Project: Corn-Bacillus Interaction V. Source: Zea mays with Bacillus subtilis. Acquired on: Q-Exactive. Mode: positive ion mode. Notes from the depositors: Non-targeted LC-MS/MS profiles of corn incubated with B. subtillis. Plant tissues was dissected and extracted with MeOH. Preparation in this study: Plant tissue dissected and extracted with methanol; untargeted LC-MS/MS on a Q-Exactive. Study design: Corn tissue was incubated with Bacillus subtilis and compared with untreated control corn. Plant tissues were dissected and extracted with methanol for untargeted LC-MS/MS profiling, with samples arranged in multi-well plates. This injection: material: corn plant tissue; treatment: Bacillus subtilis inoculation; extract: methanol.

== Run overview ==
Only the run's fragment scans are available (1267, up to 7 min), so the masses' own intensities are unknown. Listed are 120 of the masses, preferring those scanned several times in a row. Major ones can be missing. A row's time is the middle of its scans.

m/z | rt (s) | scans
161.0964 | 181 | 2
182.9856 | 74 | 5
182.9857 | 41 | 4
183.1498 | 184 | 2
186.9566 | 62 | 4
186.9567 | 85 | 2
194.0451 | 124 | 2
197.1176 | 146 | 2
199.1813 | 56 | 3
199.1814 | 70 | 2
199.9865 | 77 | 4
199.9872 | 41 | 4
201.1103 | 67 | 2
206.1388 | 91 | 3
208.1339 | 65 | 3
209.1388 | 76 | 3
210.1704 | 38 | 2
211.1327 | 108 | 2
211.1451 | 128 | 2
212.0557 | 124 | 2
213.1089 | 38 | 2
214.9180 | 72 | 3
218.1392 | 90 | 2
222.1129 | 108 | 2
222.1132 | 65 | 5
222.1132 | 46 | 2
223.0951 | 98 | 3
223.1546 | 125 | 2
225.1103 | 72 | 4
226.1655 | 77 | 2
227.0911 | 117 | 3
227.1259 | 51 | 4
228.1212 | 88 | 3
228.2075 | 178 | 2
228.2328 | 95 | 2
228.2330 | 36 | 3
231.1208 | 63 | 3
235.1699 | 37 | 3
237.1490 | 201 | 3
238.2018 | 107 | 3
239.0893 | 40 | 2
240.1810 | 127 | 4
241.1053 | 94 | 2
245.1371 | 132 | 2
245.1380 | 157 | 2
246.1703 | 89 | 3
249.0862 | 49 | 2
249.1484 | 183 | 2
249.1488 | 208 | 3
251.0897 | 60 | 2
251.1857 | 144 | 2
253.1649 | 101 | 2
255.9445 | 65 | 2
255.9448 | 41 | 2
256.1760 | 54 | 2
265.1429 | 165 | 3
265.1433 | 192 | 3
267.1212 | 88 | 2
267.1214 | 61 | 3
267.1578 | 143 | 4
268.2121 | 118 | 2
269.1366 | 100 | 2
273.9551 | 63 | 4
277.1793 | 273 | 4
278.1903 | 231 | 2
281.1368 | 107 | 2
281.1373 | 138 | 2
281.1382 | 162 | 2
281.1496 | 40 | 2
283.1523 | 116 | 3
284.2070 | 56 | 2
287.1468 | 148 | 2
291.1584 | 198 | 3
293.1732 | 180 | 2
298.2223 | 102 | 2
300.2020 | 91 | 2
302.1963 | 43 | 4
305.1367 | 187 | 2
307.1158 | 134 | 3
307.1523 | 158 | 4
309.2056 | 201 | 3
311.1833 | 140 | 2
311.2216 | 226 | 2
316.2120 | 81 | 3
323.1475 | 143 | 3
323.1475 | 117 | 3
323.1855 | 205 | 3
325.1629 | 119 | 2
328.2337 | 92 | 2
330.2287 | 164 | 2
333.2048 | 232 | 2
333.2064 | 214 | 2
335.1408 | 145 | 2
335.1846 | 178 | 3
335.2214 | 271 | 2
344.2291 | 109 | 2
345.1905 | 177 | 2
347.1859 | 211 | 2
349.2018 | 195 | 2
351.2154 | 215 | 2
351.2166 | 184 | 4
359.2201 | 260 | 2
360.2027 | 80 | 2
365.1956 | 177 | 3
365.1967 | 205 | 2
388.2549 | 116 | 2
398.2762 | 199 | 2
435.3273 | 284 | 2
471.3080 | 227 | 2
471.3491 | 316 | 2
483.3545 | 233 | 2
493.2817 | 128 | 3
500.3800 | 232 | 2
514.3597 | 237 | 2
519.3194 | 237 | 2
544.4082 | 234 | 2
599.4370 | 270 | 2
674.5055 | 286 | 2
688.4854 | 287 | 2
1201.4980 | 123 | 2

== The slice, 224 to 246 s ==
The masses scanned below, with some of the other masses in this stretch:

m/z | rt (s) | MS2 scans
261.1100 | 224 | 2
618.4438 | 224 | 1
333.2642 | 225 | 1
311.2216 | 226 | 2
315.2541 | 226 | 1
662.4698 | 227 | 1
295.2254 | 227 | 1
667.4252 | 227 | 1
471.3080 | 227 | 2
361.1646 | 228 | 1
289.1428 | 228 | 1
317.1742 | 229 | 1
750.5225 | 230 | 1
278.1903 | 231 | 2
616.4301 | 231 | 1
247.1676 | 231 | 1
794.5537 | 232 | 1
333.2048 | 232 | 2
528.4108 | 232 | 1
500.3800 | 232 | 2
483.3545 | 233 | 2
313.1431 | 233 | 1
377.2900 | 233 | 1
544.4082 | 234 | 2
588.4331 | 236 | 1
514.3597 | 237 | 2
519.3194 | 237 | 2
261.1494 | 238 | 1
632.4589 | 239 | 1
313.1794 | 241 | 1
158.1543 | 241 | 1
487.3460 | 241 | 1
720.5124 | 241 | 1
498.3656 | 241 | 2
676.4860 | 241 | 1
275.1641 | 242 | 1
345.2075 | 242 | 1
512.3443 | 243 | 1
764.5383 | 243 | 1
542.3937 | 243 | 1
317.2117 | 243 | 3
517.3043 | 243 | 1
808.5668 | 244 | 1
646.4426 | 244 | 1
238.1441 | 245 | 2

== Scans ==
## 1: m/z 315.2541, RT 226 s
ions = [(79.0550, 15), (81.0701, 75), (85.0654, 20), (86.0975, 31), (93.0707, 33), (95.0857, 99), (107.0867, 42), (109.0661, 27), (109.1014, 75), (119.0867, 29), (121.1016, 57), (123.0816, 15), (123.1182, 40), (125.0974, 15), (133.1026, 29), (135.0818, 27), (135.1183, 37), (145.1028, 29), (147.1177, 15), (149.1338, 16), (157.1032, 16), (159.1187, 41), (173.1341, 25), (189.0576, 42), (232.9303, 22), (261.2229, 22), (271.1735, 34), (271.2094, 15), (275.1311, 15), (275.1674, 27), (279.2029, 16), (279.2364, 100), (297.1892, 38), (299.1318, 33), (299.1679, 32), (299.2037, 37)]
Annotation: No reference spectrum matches. Formula: undetermined. Precursor loses 3 H2O to 261.2229. Low-mass fragments fit 109.1014 C8H13+, 95.0857 C7H11+, 93.0707 C7H9+, 85.0654 C5H9O+, 81.0701 C6H9+, 79.0550 C6H7+.

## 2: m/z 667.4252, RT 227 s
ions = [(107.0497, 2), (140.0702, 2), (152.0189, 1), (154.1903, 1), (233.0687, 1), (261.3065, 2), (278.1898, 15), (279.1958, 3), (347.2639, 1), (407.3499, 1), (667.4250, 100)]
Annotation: Tentative composition C31H64NaO13+. Another ion of the same compound would help confirm this.

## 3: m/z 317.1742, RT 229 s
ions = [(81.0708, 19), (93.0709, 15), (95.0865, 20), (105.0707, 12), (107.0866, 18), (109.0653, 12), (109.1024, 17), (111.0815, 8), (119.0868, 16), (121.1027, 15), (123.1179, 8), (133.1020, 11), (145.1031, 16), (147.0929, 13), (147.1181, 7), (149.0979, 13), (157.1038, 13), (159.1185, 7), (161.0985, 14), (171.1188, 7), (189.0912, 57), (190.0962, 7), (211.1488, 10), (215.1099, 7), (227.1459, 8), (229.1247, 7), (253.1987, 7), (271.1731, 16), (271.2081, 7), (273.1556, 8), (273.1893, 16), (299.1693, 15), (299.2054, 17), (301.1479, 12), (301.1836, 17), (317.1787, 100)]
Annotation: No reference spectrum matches. Formula: undetermined. Low-mass fragments fit 133.1020 C10H13+, 109.0653 C7H9O+, 105.0707 C8H9+.

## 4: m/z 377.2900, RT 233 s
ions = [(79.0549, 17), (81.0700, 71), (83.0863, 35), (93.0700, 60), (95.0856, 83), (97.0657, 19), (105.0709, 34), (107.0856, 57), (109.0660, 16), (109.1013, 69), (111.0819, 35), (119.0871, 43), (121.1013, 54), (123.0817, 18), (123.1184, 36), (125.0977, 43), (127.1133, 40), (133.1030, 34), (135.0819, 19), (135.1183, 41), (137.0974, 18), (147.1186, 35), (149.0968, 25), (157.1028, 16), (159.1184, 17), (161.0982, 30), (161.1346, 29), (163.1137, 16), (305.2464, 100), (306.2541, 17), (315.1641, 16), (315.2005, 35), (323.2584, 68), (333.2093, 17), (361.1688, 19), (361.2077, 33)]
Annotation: Likely formula C20H40O6 ([M+H]+, ion C20H41O6+). (p = 0.95).
Peak assignments:
323.2584: C20H35O3+ (loss of 3 H2O)
305.2464: C20H33O2+
149.0968: C10H13O+
121.1013: C9H13+
109.1013: C8H13+
107.0856: C8H11+
105.0709: C8H9+
97.0657: C6H9O+
95.0856: C7H11+
93.0700: C7H9+
83.0863: C6H11+
81.0700: C6H9+
79.0549: C6H7+

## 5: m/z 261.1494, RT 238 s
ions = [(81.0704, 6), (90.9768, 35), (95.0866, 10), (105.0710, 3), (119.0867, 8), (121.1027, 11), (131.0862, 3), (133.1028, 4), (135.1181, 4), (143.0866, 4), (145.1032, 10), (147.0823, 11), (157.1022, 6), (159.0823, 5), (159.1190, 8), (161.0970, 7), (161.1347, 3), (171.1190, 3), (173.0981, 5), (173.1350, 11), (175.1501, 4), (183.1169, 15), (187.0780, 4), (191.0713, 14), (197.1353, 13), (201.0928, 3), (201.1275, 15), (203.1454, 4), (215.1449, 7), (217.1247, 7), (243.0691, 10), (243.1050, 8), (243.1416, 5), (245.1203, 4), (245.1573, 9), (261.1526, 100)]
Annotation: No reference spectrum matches. Formula: undetermined. Precursor loses C2H4O2 to 201.1275. Low-mass fragments fit 131.0862 C10H11+, 81.0704 C6H9+.

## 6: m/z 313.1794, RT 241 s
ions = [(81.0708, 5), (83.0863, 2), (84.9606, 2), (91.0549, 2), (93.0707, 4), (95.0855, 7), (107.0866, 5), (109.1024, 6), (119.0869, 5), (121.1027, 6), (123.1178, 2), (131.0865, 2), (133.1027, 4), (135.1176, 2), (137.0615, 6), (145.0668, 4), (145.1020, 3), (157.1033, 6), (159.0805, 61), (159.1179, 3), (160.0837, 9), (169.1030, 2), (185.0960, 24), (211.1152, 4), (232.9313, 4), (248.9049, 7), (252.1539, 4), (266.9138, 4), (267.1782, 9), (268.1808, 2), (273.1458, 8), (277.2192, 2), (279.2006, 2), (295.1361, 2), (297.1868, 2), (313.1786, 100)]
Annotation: Tentative composition C20H25O3+. (p = 0.68).
Peak assignments:
313.1786: precursor
185.0960: C13H13O+
159.1179: C12H15+
159.0805: C11H11O+
145.1020: C11H13+
107.0866: C8H11+
95.0855: C7H11+
93.0707: C7H9+
81.0708: C6H9+

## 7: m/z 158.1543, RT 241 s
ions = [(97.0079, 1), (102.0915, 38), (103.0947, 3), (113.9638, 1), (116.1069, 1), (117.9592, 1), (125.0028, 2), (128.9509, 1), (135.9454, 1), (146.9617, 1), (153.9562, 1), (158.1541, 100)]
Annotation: Likely formula C9H19NO ([M+H]+, ion C9H20NO+). This scan alone may not settle the call. (p = 0.90).
Peak assignments:
158.1541: precursor
102.0915: C5H12NO+ (loss of C4H8)

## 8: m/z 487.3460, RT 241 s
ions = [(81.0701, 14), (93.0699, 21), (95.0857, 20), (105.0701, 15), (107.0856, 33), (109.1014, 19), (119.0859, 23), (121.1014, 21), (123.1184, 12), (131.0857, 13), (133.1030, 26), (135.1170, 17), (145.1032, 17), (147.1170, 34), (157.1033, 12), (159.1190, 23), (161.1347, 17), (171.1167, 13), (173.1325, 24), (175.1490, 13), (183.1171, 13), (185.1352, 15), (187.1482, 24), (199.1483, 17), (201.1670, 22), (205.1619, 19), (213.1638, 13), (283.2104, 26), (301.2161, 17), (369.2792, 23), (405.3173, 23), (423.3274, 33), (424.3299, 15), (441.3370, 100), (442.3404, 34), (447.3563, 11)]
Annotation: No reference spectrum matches. Formula: undetermined. Low-mass fragments fit 173.1325 C13H17+, 171.1167 C13H15+, 147.1170 C11H15+, 135.1170 C10H15+, 131.0857 C10H11+, 121.1014 C9H13+, 119.0859 C9H11+, 109.1014 C8H13+, 107.0856 C8H11+, 105.0701 C8H9+, 95.0857 C7H11+, 93.0699 C7H9+, 81.0701 C6H9+.

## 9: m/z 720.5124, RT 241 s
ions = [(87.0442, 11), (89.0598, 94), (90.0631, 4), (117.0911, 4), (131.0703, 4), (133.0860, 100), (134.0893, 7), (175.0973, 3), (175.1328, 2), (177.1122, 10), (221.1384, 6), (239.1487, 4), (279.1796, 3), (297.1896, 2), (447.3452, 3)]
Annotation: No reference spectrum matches. Formula: undetermined. Low-mass fragments fit 133.0860 C6H13O3+, 89.0598 C4H9O2+, 87.0442 C4H7O2+.

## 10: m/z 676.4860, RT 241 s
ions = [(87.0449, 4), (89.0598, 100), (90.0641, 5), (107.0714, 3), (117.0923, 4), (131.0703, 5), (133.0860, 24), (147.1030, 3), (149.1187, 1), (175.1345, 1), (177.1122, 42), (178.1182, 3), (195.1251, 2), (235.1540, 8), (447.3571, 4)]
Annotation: [M+NH4]+ of C32H66O13; best candidate, uncertain: CCCCCCCCOCCOCCOCCOCCOCCOCCOCCOCCOCCOCCOCCOCCO. (p = 0.68). Class: Organooxygen compounds.
Candidates for C32H66O13 [M+NH4]+, with the chance of each:
CCCCCCCCOCCOCCOCCOCCOCCOCCOCCOCCOCCOCCOCCOCCO, p=68%
none of these, p=32%
Peak assignments:
235.1540: C11H23O5+
177.1122: C8H17O4+
133.0860: C6H13O3+
131.0703: C6H11O3+
89.0598: C4H9O2+
87.0449: C4H7O2+

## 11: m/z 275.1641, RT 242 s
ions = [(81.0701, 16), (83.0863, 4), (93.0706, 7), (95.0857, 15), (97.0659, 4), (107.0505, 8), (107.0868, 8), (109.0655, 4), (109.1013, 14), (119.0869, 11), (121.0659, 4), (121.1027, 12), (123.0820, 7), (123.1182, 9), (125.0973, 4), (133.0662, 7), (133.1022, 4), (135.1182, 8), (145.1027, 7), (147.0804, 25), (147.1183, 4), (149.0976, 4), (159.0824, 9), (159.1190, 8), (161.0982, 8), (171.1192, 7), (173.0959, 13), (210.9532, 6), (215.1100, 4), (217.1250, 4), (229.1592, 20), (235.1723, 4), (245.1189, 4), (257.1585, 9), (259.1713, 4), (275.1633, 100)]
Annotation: The ion is C17H23O3+. This scan alone may not settle the call.

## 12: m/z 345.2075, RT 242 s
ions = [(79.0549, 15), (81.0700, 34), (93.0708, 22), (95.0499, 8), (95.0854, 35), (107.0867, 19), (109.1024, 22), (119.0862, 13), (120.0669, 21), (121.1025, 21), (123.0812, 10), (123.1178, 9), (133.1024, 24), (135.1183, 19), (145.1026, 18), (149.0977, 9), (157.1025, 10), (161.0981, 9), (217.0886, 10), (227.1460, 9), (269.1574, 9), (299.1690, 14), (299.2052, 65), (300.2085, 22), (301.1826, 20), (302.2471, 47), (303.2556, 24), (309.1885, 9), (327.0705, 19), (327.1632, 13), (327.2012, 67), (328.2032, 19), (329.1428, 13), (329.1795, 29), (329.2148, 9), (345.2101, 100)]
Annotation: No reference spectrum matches. Formula: undetermined. Low-mass fragments fit 123.0812 C8H11O+, 119.0862 C9H11+, 95.0854 C7H11+, 95.0499 C6H7O+, 81.0700 C6H9+, 79.0549 C6H7+.

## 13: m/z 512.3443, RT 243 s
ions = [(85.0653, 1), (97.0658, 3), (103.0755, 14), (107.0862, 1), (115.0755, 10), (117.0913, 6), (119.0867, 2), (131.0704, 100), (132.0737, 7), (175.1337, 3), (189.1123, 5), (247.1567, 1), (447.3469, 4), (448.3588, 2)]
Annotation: Tentative composition C24H50NO10+. (p = 0.59).
Peak assignments:
189.1123: C9H17O4+
131.0704: C6H11O3+
117.0913: C6H13O2+
115.0755: C6H11O2+
103.0755: C5H11O2+

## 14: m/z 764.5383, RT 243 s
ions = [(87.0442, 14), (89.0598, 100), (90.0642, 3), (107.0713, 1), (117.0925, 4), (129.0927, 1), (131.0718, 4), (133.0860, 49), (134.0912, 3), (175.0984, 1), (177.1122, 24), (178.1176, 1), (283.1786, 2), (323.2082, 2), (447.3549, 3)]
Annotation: Tentative composition C36H78NO15+. (p = 0.65). Class: Organooxygen compounds.
Candidates for C36H74O15 [M+NH4]+, with the chance of each:
CCCCCCCCOCCOCCOCCOCCOCCOCCOCCOCCOCCOCCOCCOCCOCCOCCO, p=43%
none of these, p=57%
Peak assignments:
177.1122: C8H17O4+
133.0860: C6H13O3+
89.0598: C4H9O2+
87.0442: C4H7O2+

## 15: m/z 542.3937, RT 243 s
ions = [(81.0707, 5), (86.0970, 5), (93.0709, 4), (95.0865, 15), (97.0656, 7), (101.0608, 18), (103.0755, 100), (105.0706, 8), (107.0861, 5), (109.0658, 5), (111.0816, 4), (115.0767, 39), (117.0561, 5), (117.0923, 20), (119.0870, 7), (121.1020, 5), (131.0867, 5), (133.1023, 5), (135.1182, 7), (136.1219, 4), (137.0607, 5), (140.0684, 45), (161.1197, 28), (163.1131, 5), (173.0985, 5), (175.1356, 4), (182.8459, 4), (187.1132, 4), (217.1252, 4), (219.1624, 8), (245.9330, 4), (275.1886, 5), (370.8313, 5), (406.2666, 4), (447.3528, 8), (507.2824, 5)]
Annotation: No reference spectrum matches. Formula: undetermined. Low-mass fragments fit 107.0861 C8H11+, 105.0706 C8H9+, 103.0755 C5H11O2+, 97.0656 C6H9O+.

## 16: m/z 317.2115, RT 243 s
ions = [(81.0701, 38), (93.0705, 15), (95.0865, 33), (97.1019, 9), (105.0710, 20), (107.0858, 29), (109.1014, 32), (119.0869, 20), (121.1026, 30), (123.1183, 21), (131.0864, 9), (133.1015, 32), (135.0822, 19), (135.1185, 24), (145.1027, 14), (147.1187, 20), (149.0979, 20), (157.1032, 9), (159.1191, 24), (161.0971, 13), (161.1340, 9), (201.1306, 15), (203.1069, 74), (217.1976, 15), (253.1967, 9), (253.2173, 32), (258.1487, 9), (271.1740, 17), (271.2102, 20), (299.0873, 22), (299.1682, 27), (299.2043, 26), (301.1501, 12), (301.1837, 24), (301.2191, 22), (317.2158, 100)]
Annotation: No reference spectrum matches. Formula: undetermined. Low-mass fragments fit 133.1015 C10H13+, 131.0864 C10H11+, 109.1014 C8H13+, 107.0858 C8H11+, 97.1019 C7H13+, 93.0705 C7H9+, 81.0701 C6H9+.

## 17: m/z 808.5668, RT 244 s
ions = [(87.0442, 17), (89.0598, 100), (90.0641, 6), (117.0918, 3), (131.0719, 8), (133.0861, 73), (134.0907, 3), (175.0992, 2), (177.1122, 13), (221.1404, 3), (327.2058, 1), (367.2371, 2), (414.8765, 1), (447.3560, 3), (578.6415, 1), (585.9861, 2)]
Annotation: Tentative composition C38H82NO16+. (p = 0.68).
Candidates for C38H78O16 [M+NH4]+, with the chance of each:
OCCOCCOCCOCCOCCOCCOCCOCCCCCCCCCCOCCOCCOCCOCCOCCOCCOCCO (in silico), p=12%
CCCCCCCCOCCOCCOCCOCCOCCOCCOCCOCCOCCOCCOCCOCCOCCOCCOCCO, p=11%
none of these, p=77%
Peak assignments:
177.1122: C8H17O4+
133.0861: C6H13O3+
89.0598: C4H9O2+
87.0442: C4H7O2+

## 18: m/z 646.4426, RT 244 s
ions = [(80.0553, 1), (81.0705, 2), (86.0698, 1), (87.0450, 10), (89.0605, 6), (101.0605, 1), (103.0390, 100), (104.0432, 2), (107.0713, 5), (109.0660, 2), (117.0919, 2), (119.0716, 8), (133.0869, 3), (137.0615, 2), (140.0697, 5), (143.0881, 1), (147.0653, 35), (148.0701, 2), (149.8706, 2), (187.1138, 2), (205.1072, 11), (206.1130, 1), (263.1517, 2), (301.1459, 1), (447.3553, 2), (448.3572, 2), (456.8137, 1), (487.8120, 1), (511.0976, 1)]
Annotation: Likely formula C30H60O13 ([M+NH4]+, ion C30H64NO13+). (p = 0.94).
Candidates for C30H60O13 [M+NH4]+, with the chance of each:
CCCCCCCCOCCOCCOCCOCCOCCOCCOCCOCCOCCOCCOCC(=O)O, p=23%
CCCCOCCOCCOCCOCCOCCOCCOCCOCCOCCOCCOCC(=O)OC(C)(C)C, p=22%
none of these, p=55%
Peak assignments:
205.1072: C9H17O5+
147.0653: C6H11O4+
107.0713: C4H11O3+
103.0390: C4H7O3+
89.0605: C4H9O2+
87.0450: C4H7O2+

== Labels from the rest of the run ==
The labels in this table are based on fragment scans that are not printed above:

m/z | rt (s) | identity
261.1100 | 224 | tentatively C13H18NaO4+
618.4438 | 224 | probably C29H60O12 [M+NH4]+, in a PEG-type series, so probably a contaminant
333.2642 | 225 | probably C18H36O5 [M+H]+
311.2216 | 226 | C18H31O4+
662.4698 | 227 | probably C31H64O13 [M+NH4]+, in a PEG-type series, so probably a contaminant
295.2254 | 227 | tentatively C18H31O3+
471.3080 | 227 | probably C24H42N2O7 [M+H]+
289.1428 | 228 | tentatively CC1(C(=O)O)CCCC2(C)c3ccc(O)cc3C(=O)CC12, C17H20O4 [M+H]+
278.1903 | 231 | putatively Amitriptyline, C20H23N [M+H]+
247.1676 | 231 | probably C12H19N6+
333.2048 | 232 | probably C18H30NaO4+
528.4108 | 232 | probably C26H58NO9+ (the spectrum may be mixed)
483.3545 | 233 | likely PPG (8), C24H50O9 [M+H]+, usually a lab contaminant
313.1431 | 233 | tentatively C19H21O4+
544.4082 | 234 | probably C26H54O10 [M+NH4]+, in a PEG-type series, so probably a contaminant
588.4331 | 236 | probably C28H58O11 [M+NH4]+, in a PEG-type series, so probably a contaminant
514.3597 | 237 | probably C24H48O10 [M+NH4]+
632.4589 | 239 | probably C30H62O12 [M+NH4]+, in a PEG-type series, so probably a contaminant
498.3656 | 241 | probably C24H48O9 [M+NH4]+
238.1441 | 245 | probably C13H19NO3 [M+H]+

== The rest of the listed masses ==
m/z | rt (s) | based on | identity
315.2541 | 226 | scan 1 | unknown
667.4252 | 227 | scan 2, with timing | probably [M+Na]+ of the molecule that gives 662.4698 (C31H64O13), in a PEG-type series, so probably a contaminant
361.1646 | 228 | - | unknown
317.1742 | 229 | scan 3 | unknown
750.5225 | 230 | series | likely an ethoxylated polymer, one of a series 44.026 Da apart in neutral mass
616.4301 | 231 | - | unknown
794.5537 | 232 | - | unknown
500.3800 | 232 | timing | probably [M+NH4]+ of the molecule that gives 483.3545 (likely PPG (8)), usually a lab contaminant
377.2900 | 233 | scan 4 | probably C20H40O6 [M+H]+
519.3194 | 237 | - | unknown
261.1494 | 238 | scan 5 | unknown
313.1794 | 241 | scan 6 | tentatively C20H25O3+
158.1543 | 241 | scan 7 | probably C9H19NO [M+H]+
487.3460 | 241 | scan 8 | unknown
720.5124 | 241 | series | likely an ethoxylated polymer, one of a series 44.026 Da apart in neutral mass
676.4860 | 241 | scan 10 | tentatively CCCCCCCCOCCOCCOCCOCCOCCOCCOCCOCCOCCOCCOCCOCCO, C32H66O13 [M+NH4]+, usually a lab contaminant
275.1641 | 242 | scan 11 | probably C17H23O3+
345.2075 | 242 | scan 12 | unknown
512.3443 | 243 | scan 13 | tentatively C24H50NO10+
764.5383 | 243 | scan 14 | tentatively C36H78NO15+, in a PEG-type series, so probably a contaminant
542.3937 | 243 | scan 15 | unknown
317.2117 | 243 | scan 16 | unknown
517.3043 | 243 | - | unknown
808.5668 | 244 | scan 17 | tentatively C38H82NO16+, in a PEG-type series, so probably a contaminant
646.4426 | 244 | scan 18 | probably C30H60O13 [M+NH4]+

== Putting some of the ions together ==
- At 227 s, 2 masses probably come from one molecule, C31H64O13, in a PEG-type series, so probably a contaminant: 662.4698 [M+NH4]+ and 667.4252 [M+Na]+.
- At 233 s, 2 masses probably come from one molecule, likely PPG (8) (C24H50O9), usually a lab contaminant: 483.3545 [M+H]+ and 500.3800 [M+NH4]+.